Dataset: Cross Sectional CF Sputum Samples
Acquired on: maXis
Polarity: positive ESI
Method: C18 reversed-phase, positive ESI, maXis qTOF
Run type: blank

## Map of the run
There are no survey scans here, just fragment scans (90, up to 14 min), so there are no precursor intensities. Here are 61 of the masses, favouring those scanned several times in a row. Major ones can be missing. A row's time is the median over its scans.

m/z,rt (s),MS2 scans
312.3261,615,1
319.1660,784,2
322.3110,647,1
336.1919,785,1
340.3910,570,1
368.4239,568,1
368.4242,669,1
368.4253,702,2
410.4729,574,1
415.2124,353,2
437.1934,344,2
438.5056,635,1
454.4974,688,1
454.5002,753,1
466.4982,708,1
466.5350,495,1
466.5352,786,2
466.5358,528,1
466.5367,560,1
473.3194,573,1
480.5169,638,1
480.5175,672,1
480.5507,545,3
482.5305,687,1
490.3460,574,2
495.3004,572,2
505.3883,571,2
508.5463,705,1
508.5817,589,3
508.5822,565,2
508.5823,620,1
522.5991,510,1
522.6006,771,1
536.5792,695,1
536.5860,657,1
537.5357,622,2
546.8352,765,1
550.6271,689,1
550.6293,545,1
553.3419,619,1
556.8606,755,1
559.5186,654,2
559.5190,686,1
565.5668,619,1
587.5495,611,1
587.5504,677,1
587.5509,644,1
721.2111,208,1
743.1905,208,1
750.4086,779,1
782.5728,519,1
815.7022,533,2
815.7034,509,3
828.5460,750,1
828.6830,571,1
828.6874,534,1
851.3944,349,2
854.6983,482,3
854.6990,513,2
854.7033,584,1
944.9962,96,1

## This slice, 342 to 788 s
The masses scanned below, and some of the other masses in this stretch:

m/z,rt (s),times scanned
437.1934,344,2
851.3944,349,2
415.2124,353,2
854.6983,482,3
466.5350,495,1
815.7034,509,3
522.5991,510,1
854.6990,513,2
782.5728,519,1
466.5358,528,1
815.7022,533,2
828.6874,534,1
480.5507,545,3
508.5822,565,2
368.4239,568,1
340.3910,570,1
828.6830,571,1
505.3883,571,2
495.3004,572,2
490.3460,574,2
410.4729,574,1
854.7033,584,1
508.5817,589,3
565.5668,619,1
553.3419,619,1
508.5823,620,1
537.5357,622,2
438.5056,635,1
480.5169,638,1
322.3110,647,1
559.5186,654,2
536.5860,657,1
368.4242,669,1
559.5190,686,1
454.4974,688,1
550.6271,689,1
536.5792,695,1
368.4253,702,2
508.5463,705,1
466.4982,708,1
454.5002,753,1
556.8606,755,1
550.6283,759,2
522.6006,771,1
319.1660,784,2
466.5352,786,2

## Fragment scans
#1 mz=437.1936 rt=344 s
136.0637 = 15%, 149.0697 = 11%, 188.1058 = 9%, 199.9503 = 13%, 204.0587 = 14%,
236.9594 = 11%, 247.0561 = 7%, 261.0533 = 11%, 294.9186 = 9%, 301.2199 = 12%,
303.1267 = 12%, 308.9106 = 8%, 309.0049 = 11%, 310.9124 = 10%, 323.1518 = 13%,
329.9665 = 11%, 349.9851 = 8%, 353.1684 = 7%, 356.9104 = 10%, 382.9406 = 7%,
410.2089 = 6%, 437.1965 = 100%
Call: Ion formula probably C24H30NaO6+. This ion alone may not settle the call.

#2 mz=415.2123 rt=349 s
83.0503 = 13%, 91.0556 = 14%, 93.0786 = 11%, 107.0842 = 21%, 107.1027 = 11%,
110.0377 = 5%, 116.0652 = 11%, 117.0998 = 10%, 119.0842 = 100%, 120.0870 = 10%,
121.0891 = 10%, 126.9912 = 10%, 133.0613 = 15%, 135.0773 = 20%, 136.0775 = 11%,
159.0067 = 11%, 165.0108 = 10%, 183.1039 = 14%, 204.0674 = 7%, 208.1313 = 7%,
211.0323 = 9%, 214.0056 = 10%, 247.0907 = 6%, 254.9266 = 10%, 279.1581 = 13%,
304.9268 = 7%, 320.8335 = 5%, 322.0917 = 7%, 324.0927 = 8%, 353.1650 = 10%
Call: Ion formula probably C24H31O6+. A better scan would help confirm this.

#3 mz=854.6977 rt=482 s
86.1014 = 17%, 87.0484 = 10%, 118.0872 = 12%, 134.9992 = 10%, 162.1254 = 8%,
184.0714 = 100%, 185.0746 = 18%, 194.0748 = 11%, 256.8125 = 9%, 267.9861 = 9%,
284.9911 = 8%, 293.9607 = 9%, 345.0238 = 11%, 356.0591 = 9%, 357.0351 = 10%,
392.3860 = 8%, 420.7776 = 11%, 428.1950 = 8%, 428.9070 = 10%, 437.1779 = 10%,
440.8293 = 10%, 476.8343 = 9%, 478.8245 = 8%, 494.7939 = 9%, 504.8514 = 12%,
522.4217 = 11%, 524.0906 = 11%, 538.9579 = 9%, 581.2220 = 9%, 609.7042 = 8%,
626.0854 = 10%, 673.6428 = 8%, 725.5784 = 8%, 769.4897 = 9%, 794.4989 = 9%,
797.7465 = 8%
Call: [M+H]+ of PC O-42:3, C50H96NO7P (rule-based lipid annotation). Only the total of carbons and double bonds is known.
Assigned peaks: 118.0872 C5H12NO2+; 392.3860 C26H50NO+; 522.4217 C32H59O3P+•

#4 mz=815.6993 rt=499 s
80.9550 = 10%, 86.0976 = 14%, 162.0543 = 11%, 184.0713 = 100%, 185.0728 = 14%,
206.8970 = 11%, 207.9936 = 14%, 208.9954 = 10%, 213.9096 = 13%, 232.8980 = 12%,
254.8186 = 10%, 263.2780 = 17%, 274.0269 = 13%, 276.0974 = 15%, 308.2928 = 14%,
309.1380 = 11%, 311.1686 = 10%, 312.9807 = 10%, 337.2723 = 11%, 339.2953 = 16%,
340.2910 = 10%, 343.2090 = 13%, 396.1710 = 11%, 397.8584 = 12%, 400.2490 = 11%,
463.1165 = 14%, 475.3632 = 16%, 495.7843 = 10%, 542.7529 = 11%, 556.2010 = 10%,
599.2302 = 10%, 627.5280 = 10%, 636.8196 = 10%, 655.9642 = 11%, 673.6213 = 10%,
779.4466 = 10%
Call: Ion formula probably C47H96N2O6P+.

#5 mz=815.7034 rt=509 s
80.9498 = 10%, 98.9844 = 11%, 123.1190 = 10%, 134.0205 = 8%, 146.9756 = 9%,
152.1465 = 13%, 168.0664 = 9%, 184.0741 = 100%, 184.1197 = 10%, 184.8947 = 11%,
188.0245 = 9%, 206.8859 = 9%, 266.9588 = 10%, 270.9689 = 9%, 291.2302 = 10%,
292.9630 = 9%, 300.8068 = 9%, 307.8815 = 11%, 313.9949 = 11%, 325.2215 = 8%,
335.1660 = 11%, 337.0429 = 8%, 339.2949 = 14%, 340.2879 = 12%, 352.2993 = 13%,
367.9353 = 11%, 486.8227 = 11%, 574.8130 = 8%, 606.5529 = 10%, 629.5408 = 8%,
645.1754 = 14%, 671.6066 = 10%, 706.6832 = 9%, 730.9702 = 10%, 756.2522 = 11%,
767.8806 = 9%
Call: SM 42:1;O2, C47H95N2O6P, [M+H]+; sphingomyelin by its class-specific fragments.
Assigned peaks: 98.9844 H4O4P+; 168.0664 C8H10NO3+; 184.0741 C5H15NO4P+; 291.2302 C19H31O2+; 629.5408 C36H74N2O4P+ (C11H22O2 lost); 671.6066 C41H84O4P+ (C6H12N2O2 lost)

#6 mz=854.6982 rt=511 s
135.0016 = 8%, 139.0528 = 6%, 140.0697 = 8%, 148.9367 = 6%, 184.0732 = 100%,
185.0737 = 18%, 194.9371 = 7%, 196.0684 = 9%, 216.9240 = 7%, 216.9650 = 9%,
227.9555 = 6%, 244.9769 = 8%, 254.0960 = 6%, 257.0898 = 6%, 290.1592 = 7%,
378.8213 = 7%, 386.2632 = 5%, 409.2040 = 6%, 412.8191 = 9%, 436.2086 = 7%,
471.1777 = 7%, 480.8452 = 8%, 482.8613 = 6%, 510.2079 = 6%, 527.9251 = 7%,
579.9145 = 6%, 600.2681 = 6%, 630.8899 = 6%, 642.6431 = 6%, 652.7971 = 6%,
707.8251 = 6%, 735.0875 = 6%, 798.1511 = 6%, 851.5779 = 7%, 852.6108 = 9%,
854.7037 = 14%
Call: Lipid: PC O-42:3 (C50H96NO7P, [M+H]+). Only the total of carbons and double bonds is known.
Assigned peaks: 139.0528 C4H12O3P+; 140.0697 C7H10NO2+; 184.0732 C5H15NO4P+; 854.7037 C50H97NO7P+ (precursor)

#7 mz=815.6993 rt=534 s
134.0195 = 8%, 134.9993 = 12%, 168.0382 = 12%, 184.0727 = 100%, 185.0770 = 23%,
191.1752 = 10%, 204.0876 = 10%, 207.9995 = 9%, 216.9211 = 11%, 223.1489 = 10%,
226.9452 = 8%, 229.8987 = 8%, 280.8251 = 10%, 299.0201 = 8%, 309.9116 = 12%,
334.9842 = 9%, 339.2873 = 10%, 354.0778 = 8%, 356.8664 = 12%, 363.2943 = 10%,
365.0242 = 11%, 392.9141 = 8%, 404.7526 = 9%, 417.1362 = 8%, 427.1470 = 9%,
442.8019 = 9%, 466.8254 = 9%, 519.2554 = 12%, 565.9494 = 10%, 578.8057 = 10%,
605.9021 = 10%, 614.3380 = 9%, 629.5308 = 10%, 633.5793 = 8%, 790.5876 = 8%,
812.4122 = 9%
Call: Level 3: SM 42:1;O2 | C47H95N2O6P | [M+H]+. Sum composition; the individual chains are not resolved.
Assigned peaks: 184.0727 C5H15NO4P+; 191.1752 C9H23N2O2+; 207.9995 C5H7NO6P+; 223.1489 C17H19+; 339.2873 C21H39O3+; 629.5308 C37H74O5P+ (C10H22N2O lost)

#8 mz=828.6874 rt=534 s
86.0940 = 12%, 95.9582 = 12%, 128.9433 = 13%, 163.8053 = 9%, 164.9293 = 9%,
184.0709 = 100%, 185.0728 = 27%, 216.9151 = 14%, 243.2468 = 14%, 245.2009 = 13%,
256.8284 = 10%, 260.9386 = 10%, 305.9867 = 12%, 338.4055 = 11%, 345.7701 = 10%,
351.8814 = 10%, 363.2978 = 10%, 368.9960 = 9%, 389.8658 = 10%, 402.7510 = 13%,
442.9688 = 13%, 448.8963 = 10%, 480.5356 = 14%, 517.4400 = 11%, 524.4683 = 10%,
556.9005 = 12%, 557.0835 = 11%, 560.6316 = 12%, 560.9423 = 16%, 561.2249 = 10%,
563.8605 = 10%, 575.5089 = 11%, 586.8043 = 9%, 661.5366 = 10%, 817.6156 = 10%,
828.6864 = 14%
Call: Ion formula probably C48H95NO7P+. A better scan would help confirm this.

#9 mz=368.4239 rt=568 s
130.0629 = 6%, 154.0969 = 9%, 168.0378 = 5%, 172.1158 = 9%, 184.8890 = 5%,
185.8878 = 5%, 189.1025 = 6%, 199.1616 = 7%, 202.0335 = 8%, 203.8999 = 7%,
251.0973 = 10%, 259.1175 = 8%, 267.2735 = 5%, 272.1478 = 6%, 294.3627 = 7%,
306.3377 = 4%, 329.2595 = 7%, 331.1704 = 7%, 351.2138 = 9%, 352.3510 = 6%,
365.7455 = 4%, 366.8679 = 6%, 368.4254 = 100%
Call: Ion formula probably C25H54N+. A better scan would help confirm this.

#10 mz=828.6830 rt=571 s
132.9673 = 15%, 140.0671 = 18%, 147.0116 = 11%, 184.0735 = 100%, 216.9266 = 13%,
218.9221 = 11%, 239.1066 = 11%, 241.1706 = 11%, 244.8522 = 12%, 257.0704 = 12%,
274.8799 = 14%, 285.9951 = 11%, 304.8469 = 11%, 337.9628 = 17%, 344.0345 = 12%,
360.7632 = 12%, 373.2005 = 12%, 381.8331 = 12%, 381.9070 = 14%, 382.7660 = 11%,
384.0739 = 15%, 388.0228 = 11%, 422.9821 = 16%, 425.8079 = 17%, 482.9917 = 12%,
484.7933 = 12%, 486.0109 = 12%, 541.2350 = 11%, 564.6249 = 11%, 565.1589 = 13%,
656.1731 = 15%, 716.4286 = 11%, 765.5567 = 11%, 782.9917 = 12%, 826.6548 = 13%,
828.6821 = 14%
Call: Level 3: PC O-40:2 | C48H94NO7P | [M+H]+.
Assigned peaks: 184.0735 C5H15NO4P+; 239.1066 C16H15O2+; 828.6821 C48H95NO7P+ (precursor)

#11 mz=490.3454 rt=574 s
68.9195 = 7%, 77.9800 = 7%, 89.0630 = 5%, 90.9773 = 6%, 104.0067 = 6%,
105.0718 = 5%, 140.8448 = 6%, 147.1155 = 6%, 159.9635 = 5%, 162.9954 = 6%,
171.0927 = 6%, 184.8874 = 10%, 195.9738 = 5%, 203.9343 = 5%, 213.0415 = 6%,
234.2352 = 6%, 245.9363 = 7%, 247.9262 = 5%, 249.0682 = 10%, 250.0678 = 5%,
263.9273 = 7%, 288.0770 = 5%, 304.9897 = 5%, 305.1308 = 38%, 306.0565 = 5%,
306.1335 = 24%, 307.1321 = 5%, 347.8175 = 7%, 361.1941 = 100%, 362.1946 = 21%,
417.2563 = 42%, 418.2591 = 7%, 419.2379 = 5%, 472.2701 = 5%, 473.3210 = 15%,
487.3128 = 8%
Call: Precursor loses NH3 to 473.3210. Tentative formulas, best first: C36H44N+ 0.35.

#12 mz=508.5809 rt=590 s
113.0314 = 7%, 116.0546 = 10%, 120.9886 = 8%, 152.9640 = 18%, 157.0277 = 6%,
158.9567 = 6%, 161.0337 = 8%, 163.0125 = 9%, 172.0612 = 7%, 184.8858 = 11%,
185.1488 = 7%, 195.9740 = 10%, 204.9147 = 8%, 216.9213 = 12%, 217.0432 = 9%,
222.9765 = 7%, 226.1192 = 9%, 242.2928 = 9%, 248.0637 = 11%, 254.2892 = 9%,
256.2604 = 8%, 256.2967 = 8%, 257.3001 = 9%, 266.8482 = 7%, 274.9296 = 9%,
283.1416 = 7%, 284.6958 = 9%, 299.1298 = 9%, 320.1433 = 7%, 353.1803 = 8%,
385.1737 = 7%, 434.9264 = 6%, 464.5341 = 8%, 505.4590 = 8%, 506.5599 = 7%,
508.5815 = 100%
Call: Ion formula probably C35H74N+.

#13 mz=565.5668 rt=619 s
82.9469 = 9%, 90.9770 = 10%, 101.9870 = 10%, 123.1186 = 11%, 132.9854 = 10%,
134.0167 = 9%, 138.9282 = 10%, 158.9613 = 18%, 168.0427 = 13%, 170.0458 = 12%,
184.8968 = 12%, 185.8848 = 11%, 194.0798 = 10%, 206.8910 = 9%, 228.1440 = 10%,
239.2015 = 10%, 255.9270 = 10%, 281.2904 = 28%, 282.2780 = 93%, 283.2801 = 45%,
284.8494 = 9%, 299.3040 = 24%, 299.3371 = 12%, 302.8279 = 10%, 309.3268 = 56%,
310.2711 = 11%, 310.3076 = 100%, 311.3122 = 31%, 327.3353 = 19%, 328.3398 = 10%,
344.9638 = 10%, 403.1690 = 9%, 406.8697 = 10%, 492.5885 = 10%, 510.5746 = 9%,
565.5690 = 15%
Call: Ion formula probably C36H73N2O2+.

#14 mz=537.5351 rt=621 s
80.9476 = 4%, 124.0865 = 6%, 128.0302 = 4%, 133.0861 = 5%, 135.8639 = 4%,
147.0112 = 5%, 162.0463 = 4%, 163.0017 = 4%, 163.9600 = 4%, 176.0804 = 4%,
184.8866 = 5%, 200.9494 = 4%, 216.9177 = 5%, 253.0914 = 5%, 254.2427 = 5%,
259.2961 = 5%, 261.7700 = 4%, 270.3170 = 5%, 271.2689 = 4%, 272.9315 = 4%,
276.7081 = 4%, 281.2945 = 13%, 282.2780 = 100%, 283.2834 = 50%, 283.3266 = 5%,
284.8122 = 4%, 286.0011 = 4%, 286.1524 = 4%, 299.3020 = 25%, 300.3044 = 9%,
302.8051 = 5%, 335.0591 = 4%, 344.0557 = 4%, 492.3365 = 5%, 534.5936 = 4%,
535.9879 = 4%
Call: C34H69N2O2+; most likely C34H68N2O2 as [M+H]+. No structure assigned. Class: Fatty Acyls.
Assigned peaks: 270.3170 C18H40N+; 281.2945 C18H37N2+; 282.2780 C18H36NO+
Candidates for C34H68N2O2 [M+H]+, with the chance of each: N-[2-(hexadecanoylamino)ethyl]hexadecanamide, CCCCCCCCCCCCCCCC(=O)NCCNC(=O)CCCCCCCCCCCCCCC 0.29; 2-hexyl-N-[2-(2-hexyldecanoylamino)ethyl]decanamide, CCCCCCCCC(CCCCCC)C(=O)NCCNC(=O)C(CCCCCC)CCCCCCCC 0.04; not listed 0.67

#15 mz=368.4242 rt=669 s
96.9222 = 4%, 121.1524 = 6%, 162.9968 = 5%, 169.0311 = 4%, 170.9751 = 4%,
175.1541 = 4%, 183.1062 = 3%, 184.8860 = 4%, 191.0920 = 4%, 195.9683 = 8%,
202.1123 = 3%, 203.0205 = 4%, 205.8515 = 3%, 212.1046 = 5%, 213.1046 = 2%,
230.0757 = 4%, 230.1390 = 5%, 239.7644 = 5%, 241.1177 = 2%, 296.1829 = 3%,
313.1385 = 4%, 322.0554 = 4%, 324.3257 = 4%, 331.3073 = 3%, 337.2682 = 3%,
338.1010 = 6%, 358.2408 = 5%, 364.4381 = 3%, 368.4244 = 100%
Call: Ion formula probably C25H54N+.

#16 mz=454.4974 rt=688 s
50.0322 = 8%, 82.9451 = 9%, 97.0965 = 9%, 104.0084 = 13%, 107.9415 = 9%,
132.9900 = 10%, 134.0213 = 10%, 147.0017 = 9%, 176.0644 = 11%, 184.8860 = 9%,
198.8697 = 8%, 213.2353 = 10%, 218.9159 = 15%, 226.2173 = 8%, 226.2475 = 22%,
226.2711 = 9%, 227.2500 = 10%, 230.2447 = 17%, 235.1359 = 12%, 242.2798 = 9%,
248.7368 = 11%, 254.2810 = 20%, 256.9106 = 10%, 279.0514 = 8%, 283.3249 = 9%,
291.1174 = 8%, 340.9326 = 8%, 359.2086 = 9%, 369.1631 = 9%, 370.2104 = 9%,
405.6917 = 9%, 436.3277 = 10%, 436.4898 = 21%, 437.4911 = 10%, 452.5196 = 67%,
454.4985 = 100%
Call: Ion formula probably C30H64NO+. Much of the strong signal is not assigned to this ion.

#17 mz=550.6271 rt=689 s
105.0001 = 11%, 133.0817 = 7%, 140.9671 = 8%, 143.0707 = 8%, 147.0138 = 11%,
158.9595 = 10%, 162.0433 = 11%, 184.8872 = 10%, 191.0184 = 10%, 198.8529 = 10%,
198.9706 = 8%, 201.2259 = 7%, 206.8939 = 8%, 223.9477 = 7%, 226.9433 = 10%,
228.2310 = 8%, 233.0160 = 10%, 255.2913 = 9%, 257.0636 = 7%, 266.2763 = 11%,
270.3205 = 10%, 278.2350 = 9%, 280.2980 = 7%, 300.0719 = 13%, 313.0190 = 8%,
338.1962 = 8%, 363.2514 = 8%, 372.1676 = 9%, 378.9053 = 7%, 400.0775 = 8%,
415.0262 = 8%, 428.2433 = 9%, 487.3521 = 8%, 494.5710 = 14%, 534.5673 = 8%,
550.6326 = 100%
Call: Ion formula probably C38H80N+.

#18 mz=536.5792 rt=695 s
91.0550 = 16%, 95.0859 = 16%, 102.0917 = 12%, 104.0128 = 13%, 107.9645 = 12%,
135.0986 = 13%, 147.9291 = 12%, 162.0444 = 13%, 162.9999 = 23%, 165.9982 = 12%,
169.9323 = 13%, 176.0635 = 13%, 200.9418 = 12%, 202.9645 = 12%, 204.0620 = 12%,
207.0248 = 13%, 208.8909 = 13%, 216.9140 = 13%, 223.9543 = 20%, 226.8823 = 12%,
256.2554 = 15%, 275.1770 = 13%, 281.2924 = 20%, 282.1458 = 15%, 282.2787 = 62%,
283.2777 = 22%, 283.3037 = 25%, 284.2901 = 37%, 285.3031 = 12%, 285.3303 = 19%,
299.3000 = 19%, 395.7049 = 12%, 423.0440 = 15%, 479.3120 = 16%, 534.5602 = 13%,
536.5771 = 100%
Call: Small ions: 102.0917 C5H12NO+, 95.0859 C7H11+, 91.0550 C7H7+.

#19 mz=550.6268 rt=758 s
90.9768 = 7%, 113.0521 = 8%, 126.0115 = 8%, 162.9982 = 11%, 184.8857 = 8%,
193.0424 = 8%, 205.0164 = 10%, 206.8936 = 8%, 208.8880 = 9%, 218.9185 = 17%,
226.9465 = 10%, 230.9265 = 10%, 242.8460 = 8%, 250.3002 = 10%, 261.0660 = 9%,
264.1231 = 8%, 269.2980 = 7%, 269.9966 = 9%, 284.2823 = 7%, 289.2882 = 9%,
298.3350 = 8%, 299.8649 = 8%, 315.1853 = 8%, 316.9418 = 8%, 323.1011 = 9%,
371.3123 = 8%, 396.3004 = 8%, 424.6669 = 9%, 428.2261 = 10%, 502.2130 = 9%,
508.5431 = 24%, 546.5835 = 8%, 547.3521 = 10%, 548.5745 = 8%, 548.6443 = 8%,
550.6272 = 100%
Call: Ion formula probably C38H80N+.

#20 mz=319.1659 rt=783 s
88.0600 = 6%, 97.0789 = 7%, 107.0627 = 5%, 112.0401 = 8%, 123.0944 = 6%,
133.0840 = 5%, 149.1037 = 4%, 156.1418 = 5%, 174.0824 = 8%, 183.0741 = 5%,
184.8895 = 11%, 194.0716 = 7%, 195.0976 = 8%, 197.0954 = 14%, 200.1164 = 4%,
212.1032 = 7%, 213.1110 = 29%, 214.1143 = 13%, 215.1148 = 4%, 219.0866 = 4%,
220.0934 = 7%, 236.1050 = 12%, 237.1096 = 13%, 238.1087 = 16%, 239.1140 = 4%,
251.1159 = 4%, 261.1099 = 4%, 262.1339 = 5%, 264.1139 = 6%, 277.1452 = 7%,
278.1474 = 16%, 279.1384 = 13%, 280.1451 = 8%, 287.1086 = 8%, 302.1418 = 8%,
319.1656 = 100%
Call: Ion formula probably C18H19N6+. A better scan would help confirm this.

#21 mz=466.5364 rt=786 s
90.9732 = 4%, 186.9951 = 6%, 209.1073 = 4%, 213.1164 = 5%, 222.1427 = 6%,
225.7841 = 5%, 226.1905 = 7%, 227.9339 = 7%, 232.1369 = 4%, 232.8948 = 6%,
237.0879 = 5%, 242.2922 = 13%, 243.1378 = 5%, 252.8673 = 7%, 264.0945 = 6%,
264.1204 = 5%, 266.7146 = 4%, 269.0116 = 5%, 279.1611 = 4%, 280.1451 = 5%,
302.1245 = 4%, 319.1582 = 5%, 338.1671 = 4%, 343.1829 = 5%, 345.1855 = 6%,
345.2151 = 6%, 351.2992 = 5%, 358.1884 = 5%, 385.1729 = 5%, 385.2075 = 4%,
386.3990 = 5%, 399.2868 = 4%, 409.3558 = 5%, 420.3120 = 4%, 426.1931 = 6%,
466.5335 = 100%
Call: Ion formula probably C32H68N+. A better scan would help confirm this.

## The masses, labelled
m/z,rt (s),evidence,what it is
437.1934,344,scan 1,tentatively C24H30NaO6+
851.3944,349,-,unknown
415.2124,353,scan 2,tentatively C24H31O6+
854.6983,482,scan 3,"PC O-42:3, C50H96NO7P [M+H]+"
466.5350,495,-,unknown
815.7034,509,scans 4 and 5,"SM 42:1;O2, C47H95N2O6P [M+H]+"
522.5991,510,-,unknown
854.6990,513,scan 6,"PC O-42:3, C50H96NO7P [M+H]+"
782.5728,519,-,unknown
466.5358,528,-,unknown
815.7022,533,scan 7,"SM 42:1;O2, C47H95N2O6P [M+H]+"
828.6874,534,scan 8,tentatively C48H95NO7P+
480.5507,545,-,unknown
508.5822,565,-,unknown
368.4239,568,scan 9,tentatively C25H54N+
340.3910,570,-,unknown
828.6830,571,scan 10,"PC O-40:2, C48H94NO7P [M+H]+"
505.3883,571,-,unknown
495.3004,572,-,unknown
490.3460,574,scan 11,unknown
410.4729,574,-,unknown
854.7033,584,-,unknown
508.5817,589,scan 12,tentatively C35H74N+
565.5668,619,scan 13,tentatively C36H73N2O2+
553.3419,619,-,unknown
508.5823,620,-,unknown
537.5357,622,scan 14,probably C34H68N2O2 [M+H]+
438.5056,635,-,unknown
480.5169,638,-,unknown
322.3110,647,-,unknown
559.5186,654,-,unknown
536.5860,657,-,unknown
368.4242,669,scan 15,tentatively C25H54N+
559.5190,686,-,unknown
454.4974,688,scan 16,tentatively C30H64NO+ (the spectrum may be mixed)
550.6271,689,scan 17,tentatively C38H80N+
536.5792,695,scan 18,unknown
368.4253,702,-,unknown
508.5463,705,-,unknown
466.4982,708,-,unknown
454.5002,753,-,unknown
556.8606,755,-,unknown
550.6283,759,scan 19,tentatively C38H80N+
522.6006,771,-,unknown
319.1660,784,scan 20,tentatively C18H19N6+
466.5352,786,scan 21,tentatively C32H68N+